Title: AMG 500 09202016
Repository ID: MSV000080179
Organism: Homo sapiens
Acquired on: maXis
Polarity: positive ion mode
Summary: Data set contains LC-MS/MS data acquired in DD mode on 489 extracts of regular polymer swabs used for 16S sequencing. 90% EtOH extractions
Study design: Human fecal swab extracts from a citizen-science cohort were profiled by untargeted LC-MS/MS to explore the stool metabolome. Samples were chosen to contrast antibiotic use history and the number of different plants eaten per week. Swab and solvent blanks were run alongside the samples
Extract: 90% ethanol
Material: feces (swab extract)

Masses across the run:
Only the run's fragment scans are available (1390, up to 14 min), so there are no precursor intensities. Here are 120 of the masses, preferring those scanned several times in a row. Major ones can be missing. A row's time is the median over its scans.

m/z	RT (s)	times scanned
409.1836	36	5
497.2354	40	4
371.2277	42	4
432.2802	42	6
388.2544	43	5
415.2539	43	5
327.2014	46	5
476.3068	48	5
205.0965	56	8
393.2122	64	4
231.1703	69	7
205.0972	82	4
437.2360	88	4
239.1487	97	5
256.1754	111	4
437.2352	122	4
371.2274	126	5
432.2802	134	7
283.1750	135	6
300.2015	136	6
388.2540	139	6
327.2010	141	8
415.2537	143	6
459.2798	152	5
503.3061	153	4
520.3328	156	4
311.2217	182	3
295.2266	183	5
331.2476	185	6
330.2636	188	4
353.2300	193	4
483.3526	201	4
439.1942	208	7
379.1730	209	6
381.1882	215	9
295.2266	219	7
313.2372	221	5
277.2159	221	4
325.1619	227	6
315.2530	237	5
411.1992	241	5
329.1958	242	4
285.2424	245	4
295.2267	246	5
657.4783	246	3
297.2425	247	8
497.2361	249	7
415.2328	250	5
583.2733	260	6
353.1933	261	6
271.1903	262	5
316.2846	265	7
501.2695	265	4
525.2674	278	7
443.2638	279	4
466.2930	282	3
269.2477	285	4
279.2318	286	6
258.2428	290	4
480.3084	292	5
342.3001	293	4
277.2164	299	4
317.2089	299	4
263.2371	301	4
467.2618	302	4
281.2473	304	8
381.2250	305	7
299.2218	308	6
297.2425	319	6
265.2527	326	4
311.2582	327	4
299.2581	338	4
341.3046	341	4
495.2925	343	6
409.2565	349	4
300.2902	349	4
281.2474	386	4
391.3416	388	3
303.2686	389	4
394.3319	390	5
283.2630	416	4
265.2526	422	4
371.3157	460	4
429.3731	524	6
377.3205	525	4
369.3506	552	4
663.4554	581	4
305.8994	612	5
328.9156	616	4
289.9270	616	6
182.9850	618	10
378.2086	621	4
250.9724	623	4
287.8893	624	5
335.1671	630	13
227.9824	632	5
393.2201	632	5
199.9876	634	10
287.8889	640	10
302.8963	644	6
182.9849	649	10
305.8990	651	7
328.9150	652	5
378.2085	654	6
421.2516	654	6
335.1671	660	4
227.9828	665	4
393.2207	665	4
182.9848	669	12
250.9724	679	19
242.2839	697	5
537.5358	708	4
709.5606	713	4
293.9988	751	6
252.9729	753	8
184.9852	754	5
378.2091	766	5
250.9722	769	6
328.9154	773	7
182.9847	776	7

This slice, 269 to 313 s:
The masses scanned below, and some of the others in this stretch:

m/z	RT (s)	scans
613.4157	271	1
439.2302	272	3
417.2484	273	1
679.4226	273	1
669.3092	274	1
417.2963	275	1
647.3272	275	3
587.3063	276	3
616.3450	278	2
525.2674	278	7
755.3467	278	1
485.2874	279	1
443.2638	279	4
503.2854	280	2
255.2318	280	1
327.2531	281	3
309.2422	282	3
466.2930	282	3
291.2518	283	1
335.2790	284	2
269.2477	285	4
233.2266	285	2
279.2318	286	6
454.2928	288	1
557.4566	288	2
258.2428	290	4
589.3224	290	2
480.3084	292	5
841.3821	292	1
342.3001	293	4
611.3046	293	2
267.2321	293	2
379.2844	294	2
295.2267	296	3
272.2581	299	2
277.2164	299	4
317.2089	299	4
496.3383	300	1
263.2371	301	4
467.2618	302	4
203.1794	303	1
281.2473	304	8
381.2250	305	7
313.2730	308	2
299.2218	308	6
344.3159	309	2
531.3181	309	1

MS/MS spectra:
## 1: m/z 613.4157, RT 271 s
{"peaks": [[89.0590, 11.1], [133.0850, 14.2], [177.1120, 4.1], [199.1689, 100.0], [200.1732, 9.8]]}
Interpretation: Tentatively CCCCCCCCCC(=O)OCCOCCOCCOCCOCCOCCOCCOCCOCCOCCO (C30H60O12, [M+H]+). Likely class: Fatty Acyls.
Ranked candidates for C30H60O12 [M+H]+: CCCCCCCCCC(=O)OCCOCCOCCOCCOCCOCCOCCOCCOCCOCCO, p=70%; other, p=30%
Fragment ions: 89.0590 = C4H9O2+; 133.0850 = C6H13O3+; 177.1120 = C8H17O4+; 199.1689 = C12H23O2+

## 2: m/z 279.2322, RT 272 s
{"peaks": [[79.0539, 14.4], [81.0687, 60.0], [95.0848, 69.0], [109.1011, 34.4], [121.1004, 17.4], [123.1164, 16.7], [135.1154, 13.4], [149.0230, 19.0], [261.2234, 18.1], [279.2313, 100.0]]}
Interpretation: The ion is C18H31O2+. This scan alone may not settle the call.
Fragment ions: 79.0539 = C6H7+; 81.0687 = C6H9+ loss of C12H22O2; 95.0848 = C7H11+ loss of C11H20O2; 109.1011 = C8H13+ loss of C10H18O2; 121.1004 = C9H13+ loss of C9H18O2; 123.1164 = C9H15+ loss of C9H16O2; 135.1154 = C10H15+ loss of C8H16O2; 279.2313 = C18H31O2+ (precursor)

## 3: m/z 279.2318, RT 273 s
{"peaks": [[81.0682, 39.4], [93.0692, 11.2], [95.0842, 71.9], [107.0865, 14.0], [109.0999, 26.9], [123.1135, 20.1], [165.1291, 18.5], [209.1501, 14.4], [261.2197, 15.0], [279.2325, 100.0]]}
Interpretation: Precursor loses H2O to 261.2197. Low-mass fragments fit 93.0692 C7H9+. No formula scored well. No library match.

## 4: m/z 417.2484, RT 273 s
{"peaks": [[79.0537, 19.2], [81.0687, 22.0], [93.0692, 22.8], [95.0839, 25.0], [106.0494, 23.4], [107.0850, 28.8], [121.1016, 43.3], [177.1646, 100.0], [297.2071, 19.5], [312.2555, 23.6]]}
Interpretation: Best ion formula, uncertain: C21H37O8+. Another ion of the same compound would help confirm this.

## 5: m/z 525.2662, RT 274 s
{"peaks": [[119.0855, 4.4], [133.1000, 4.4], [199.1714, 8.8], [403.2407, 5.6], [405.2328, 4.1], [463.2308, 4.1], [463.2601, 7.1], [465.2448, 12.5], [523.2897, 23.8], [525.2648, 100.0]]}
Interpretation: Precursor loses C2H4O2 to 465.2448. Low-mass fragments fit 133.1000 C10H13+, 119.0855 C9H11+. No formula scored well. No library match.

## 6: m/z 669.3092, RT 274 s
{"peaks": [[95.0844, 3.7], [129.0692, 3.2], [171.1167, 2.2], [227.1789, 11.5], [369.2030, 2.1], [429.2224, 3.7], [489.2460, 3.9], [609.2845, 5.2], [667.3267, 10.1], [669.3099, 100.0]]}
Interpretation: Best ion formula, uncertain: C31H50NaO14+.
Fragment ions: 95.0844 = C7H11+; 129.0692 = C10H9+; 171.1167 = C13H15+; 227.1789 = C17H23+; 369.2030 = C21H30NaO4+; 429.2224 = C23H34NaO6+; 609.2845 = C29H46NaO12+ loss of C2H4O2; 669.3099 = C31H50NaO14+ (precursor)

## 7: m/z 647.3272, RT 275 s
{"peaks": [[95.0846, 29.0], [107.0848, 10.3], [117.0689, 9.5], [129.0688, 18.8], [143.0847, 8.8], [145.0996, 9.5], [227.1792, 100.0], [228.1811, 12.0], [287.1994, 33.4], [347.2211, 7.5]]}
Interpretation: Best ion formula, uncertain: C31H51O14+. Another ion of the same compound would help confirm this.
Fragment ions: 95.0846 = C7H11+; 107.0848 = C8H11+; 117.0689 = C9H9+; 129.0688 = C10H9+; 143.0847 = C11H11+; 145.0996 = C11H13+; 227.1792 = C17H23+; 287.1994 = C19H27O2+; 347.2211 = C21H31O4+

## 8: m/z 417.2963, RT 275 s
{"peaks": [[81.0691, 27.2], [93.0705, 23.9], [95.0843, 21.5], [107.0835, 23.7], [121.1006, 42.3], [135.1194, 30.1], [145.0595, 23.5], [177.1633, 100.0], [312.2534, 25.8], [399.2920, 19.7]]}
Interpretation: Ion C21H41N2O6+, likely [M+H]+ of C21H40N2O6; structure open. This scan alone may not settle the call.
Ranked candidates for C21H40N2O6 [M+H]+: CCCCCCCCCCCCCC(O)CC(=O)NCC(=O)NC(CO)C(=O)O (in silico), p=11%; CC(C)CCCCCCCCCCC(O)CC(=O)NCC(=O)NC(CO)C(=O)O (in silico), p=4%; other, p=85%
Fragment ions: 81.0691 = C6H9+; 95.0843 = C7H11+; 121.1006 = C9H13+; 145.0595 = C5H9N2O3+; 177.1633 = C13H21+

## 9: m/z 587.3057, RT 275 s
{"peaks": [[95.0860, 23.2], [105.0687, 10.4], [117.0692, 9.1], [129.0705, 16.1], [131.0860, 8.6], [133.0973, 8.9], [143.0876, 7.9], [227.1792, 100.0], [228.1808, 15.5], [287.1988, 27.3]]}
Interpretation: Best ion formula, uncertain: C29H47O12+.
Fragment ions: 95.0860 = C7H11+; 105.0687 = C8H9+; 117.0692 = C9H9+; 227.1792 = C17H23+; 287.1988 = C19H27O2+

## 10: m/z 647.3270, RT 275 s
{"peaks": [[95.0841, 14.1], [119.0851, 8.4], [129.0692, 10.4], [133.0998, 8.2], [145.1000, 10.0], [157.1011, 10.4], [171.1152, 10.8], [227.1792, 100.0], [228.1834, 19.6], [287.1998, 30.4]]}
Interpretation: Best ion formula, uncertain: C31H51O14+. Another ion of the same compound would help confirm this.
Fragment ions: 119.0851 = C9H11+; 129.0692 = C10H9+; 133.0998 = C10H13+; 145.1000 = C11H13+; 157.1011 = C12H13+; 171.1152 = C13H15+; 227.1792 = C17H23+; 287.1998 = C19H27O2+

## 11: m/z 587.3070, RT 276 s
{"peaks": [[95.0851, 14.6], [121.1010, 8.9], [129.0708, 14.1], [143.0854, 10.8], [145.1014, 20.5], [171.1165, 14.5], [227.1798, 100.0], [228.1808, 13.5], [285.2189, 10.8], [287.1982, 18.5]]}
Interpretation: Best ion formula, uncertain: C29H47O12+. This scan alone may not settle the call.

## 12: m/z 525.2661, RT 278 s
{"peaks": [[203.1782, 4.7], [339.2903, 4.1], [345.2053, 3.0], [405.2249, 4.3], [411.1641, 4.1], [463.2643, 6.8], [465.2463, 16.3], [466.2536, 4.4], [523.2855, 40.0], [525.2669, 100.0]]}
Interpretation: No formula scored well. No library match.

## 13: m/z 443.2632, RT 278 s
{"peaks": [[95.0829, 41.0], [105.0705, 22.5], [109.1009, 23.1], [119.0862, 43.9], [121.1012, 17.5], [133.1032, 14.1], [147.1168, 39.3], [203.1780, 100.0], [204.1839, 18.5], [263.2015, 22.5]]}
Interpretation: The ion is C23H39O8+. This scan alone may not settle the call.

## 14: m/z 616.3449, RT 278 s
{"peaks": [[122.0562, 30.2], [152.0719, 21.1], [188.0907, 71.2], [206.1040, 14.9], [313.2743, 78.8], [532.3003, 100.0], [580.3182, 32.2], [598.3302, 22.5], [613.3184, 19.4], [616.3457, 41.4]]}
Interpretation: Ion C27H55NO12P+, likely [M+H]+ of C27H54NO12P; structure open. Likely class: Glycerophospholipids.
Ranked candidates for C27H54NO12P [M+H]+: CCCCCCCCCCCCCCCC(=O)OCC(O)COP(=O)(O)OCCNCC1(O)OCC(O)C(O)C1O, p=17%; CCCCCCCCCCCCCCCC(=O)OC(CO)COP(=O)(O)OCCNCC1(O)OCC(O)C(O)C1O, p=12%; other, p=71%
Fragment ions: 188.0907 = C8H14NO4+; 313.2743 = C22H35N+•; 532.3003 = C26H47NO8P+; 598.3302 = C27H53NO11P+ loss of H2O; 616.3457 = C27H55NO12P+ (precursor)

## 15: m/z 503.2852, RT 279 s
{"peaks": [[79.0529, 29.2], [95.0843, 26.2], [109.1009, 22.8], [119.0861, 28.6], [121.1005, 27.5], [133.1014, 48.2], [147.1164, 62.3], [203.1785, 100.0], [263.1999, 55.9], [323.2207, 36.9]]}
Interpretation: Precursor loses C6H12O6 to 323.2207. Low-mass fragments fit 147.1164 C11H15+, 121.1005 C9H13+, 109.1009 C8H13+. No formula scored well. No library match.

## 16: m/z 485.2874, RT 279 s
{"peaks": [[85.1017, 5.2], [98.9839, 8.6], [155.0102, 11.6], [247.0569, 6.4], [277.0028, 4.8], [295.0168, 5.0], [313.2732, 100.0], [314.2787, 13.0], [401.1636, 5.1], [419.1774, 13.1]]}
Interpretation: Probably LPG 16:0, C22H45O9P, as [M+H]+.
Fragment ions: 85.1017 = C6H13+; 98.9839 = H4O4P+; 155.0102 = C3H8O5P+; 247.0569 = C6H16O8P+; 313.2732 = C19H37O3+ loss of C3H9O6P

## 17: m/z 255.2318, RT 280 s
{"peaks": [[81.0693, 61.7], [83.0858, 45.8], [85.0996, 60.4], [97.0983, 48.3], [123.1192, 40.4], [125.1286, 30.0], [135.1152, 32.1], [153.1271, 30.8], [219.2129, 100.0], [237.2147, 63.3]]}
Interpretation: The ion is C16H31O2+. Much of the strong signal is not assigned to this ion.

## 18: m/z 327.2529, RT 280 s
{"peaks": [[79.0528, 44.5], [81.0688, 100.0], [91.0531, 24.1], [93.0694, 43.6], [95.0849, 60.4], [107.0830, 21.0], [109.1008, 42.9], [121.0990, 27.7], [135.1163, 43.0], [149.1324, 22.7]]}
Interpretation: Ion C19H35O4+, likely [M+H]+ of C19H34O4; structure open. Likely class: Fatty Acyls.
Fragment ions: 81.0688 = C6H9+; 91.0531 = C7H7+; 93.0694 = C7H9+; 95.0849 = C7H11+; 109.1008 = C8H13+; 135.1163 = C10H15+ loss of C9H20O4; 149.1324 = C11H17+ loss of C8H18O4

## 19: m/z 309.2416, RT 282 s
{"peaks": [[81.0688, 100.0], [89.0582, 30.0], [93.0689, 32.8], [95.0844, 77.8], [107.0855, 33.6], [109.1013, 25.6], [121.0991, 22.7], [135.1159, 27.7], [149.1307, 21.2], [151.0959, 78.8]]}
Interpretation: The ion is C19H33O3+.
Fragment ions: 81.0688 = C6H9+; 93.0689 = C7H9+; 95.0844 = C7H11+; 107.0855 = C8H11+; 109.1013 = C8H13+; 135.1159 = C10H15+ loss of C9H18O3

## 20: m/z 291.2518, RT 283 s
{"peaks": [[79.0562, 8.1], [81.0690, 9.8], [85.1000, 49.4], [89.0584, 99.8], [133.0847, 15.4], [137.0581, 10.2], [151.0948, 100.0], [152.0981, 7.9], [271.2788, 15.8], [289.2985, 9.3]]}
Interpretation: Ion C16H35O4+, likely [M+H]+ of C16H34O4; structure open. Likely class: Organooxygen compounds. This scan alone may not settle the call.
Ranked candidates for C16H34O4 [M+H]+: 2-[2-(2-decoxyethoxy)ethoxy]ethanol, CCCCCCCCCCOCCOCCOCCO, p=44%; 2-[2-[2-(3-methylnonoxy)ethoxy]ethoxy]ethanol, CCCCCCC(C)CCOCCOCCOCCO, p=3%; other, p=53%
Fragment ions: 81.0690 = C6H9+; 85.1000 = C6H13+

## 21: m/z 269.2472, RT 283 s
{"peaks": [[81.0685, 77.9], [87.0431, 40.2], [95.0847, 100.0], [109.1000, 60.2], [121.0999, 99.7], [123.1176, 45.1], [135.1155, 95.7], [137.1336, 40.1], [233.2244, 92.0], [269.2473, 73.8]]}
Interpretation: The ion is C17H33O2+.
Fragment ions: 87.0431 = C4H7O2+ loss of C13H26; 95.0847 = C7H11+ loss of C10H22O2; 109.1000 = C8H13+ loss of C9H20O2; 121.0999 = C9H13+; 135.1155 = C10H15+; 233.2244 = C17H29+ loss of 2 H2O; 269.2473 = C17H33O2+ (precursor)

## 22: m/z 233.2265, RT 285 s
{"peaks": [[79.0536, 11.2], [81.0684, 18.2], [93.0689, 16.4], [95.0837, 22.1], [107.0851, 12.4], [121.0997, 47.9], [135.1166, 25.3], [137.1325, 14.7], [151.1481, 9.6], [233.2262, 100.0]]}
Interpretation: The ion is C17H29+.
Fragment ions: 79.0536 = C6H7+ loss of C11H22; 93.0689 = C7H9+ loss of C10H20; 107.0851 = C8H11+ loss of C9H18; 121.0997 = C9H13+ loss of C8H16; 135.1166 = C10H15+ loss of C7H14; 137.1325 = C10H17+ loss of C7H12; 151.1481 = C11H19+ loss of C6H10; 233.2262 = C17H29+ (precursor)

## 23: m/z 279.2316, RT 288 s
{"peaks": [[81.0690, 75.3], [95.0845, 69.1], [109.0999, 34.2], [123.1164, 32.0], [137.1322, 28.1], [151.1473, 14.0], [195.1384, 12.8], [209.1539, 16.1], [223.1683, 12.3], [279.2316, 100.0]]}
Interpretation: The ion is C18H31O2+. Likely class: Fatty Acyls.
Fragment ions: 81.0690 = C6H9+ loss of C12H22O2; 95.0845 = C7H11+ loss of C11H20O2; 109.0999 = C8H13+ loss of C10H18O2; 123.1164 = C9H15+ loss of C9H16O2; 137.1322 = C10H17+ loss of C8H14O2; 151.1473 = C11H19+ loss of C7H12O2; 223.1683 = C14H23O2+ loss of C4H8; 279.2316 = C18H31O2+ (precursor)

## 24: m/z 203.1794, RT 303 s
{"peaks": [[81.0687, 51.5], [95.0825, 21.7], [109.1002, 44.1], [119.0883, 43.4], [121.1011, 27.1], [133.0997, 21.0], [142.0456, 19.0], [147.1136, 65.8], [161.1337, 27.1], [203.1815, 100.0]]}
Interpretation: Low-mass fragments fit 121.1011 C9H13+, 109.1002 C8H13+. No formula scored well. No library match.

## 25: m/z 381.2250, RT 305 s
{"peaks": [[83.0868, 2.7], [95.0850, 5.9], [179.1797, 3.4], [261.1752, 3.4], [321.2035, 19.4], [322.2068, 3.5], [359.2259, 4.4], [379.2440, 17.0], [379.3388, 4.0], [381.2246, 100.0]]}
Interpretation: Best ion formula, uncertain: C19H34NaO6+.

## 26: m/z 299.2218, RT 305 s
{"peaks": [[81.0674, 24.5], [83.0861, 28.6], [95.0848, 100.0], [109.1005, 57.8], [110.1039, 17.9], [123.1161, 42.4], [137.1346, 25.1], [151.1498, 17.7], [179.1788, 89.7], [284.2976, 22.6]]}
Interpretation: Best ion formula, uncertain: C17H31O4+.
Fragment ions: 83.0861 = C6H11+; 95.0848 = C7H11+; 109.1005 = C8H13+ loss of C9H18O4; 123.1161 = C9H15+ loss of C8H16O4; 179.1788 = C13H23+ loss of C4H8O4

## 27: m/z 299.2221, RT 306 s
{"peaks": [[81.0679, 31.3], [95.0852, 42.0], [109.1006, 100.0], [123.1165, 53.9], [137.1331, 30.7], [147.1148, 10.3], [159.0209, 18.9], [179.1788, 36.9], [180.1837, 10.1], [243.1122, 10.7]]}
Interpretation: Best ion formula, uncertain: C17H31O4+. This scan alone may not settle the call.
Fragment ions: 95.0852 = C7H11+; 109.1006 = C8H13+ loss of C9H18O4; 123.1165 = C9H15+ loss of C8H16O4; 179.1788 = C13H23+ loss of C4H8O4

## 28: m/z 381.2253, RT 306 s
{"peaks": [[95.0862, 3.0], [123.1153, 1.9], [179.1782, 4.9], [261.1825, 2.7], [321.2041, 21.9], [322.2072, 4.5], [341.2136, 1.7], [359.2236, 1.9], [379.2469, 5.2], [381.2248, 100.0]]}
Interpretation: Best ion formula, uncertain: C19H34NaO6+. This scan alone may not settle the call.
Fragment ions: 123.1153 = C9H15+; 179.1782 = C13H23+; 321.2041 = C19H29O4+; 381.2248 = C19H34NaO6+ (precursor)

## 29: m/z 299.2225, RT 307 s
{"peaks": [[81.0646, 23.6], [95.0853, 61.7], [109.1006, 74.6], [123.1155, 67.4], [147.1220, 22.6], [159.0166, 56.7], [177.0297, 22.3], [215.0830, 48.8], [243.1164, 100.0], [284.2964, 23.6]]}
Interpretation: Best ion formula, uncertain: C17H31O4+. This scan alone may not settle the call. Much of the strong signal is not assigned to this ion.

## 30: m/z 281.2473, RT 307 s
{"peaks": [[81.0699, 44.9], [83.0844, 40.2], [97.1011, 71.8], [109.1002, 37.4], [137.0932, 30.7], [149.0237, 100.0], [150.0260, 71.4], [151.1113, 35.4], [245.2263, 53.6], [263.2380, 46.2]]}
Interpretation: The ion is C18H33O2+.
Fragment ions: 81.0699 = C6H9+; 83.0844 = C6H11+ loss of C12H22O2; 97.1011 = C7H13+ loss of C11H20O2; 109.1002 = C8H13+ loss of C10H20O2; 151.1113 = C10H15O+ loss of C8H18O; 245.2263 = C18H29+ loss of 2 H2O

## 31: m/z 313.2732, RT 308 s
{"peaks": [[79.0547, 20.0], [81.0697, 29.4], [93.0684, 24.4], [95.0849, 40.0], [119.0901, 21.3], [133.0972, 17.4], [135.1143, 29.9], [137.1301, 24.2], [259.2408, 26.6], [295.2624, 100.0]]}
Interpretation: The ion is C19H37O3+.

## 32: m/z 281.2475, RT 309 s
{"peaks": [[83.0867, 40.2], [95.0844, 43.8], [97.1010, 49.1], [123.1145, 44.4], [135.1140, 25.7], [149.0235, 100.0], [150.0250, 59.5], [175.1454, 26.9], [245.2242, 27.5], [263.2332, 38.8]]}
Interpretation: The ion is C18H33O2+. Much of the strong signal is not assigned to this ion.

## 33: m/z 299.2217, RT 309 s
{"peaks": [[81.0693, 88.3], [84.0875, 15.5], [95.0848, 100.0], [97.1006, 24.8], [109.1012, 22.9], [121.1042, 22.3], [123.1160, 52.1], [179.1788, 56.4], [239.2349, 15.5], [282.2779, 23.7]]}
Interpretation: Best ion formula, uncertain: C17H31O4+.
Fragment ions: 81.0693 = C6H9+; 95.0848 = C7H11+; 97.1006 = C7H13+; 109.1012 = C8H13+ loss of C9H18O4; 123.1160 = C9H15+ loss of C8H16O4; 179.1788 = C13H23+ loss of C4H8O4

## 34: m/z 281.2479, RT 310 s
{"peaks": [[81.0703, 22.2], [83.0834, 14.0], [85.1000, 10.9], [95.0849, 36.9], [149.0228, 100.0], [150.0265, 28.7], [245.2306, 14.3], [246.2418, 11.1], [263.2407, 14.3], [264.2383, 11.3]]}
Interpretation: Best ion formula, uncertain: C18H33O2+. Much of the strong signal is not assigned to this ion.

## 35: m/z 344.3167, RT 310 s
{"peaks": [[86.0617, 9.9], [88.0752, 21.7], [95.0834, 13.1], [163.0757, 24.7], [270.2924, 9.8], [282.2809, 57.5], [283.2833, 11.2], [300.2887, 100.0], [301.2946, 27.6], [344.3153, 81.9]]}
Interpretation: Best ion formula, uncertain: C20H42NO3+.

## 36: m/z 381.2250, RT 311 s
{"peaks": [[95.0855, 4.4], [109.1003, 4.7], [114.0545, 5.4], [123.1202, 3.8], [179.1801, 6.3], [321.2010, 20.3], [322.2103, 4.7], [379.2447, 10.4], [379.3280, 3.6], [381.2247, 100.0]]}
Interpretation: Best ion formula, uncertain: C19H34NaO6+. This scan alone may not settle the call.

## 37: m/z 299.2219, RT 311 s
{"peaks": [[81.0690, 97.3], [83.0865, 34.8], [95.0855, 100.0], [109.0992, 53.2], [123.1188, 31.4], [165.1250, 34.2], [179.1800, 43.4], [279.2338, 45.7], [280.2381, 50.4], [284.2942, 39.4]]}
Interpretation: Best ion formula, uncertain: C17H31O4+. Much of the strong signal is not assigned to this ion.

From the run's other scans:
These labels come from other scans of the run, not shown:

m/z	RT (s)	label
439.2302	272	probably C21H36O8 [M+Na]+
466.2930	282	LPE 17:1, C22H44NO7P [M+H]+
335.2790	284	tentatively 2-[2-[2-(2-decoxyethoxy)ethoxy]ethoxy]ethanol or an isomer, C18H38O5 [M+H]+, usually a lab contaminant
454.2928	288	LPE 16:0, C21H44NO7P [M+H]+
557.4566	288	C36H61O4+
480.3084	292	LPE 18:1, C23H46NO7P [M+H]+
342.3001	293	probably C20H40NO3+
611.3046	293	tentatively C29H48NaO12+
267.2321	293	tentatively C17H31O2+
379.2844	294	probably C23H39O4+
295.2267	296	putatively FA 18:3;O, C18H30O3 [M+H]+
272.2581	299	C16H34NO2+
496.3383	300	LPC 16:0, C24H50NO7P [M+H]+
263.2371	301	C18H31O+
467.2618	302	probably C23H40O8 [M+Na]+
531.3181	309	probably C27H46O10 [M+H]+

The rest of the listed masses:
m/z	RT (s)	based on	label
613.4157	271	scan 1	tentatively CCCCCCCCCC(=O)OCCOCCOCCOCCOCCOCCOCCOCCOCCOCCO, C30H60O12 [M+H]+, usually a lab contaminant
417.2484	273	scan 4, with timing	probably [M+H]+ of the molecule that gives 439.2302 (C21H36O8)
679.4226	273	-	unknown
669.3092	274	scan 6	tentatively C31H50NaO14+
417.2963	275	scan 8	probably C21H40N2O6 [M+H]+
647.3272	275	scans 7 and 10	tentatively C31H51O14+
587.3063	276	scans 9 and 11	tentatively C29H47O12+
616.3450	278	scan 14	probably C27H54NO12P [M+H]+
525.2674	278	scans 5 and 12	unknown
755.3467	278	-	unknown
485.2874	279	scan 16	likely LPG 16:0, C22H45O9P [M+H]+
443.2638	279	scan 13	probably C23H39O8+
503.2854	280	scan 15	unknown
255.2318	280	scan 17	probably C16H31O2+ (the spectrum may be mixed)
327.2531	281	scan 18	probably C19H34O4 [M+H]+
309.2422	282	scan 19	C19H33O3+
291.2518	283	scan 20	probably C16H34O4 [M+H]+
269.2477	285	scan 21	C17H33O2+
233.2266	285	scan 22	C17H29+
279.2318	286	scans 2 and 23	probably C18H31O2+
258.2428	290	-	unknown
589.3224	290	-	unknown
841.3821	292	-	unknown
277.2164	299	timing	probably [M+H-H2O]+ of the molecule that gives 295.2267 (putatively FA 18:3;O)
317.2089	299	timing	probably [M+Na]+ of the molecule that gives 295.2267 (putatively FA 18:3;O)
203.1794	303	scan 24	unknown
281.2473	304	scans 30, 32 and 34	C18H33O2+
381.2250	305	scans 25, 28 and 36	tentatively C19H34NaO6+
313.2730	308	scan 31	probably C19H37O3+
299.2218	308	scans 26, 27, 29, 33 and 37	tentatively C17H31O4+
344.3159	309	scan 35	tentatively C20H42NO3+

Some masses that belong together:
- At 272 s, 2 masses probably come from one molecule, C21H36O8: 439.2302 [M+Na]+ and 417.2484 [M+H]+.
- At 296 s, 3 masses probably come from one molecule, putatively FA 18:3;O (C18H30O3): 295.2267 [M+H]+, 317.2089 [M+Na]+ and 277.2164 [M+H-H2O]+.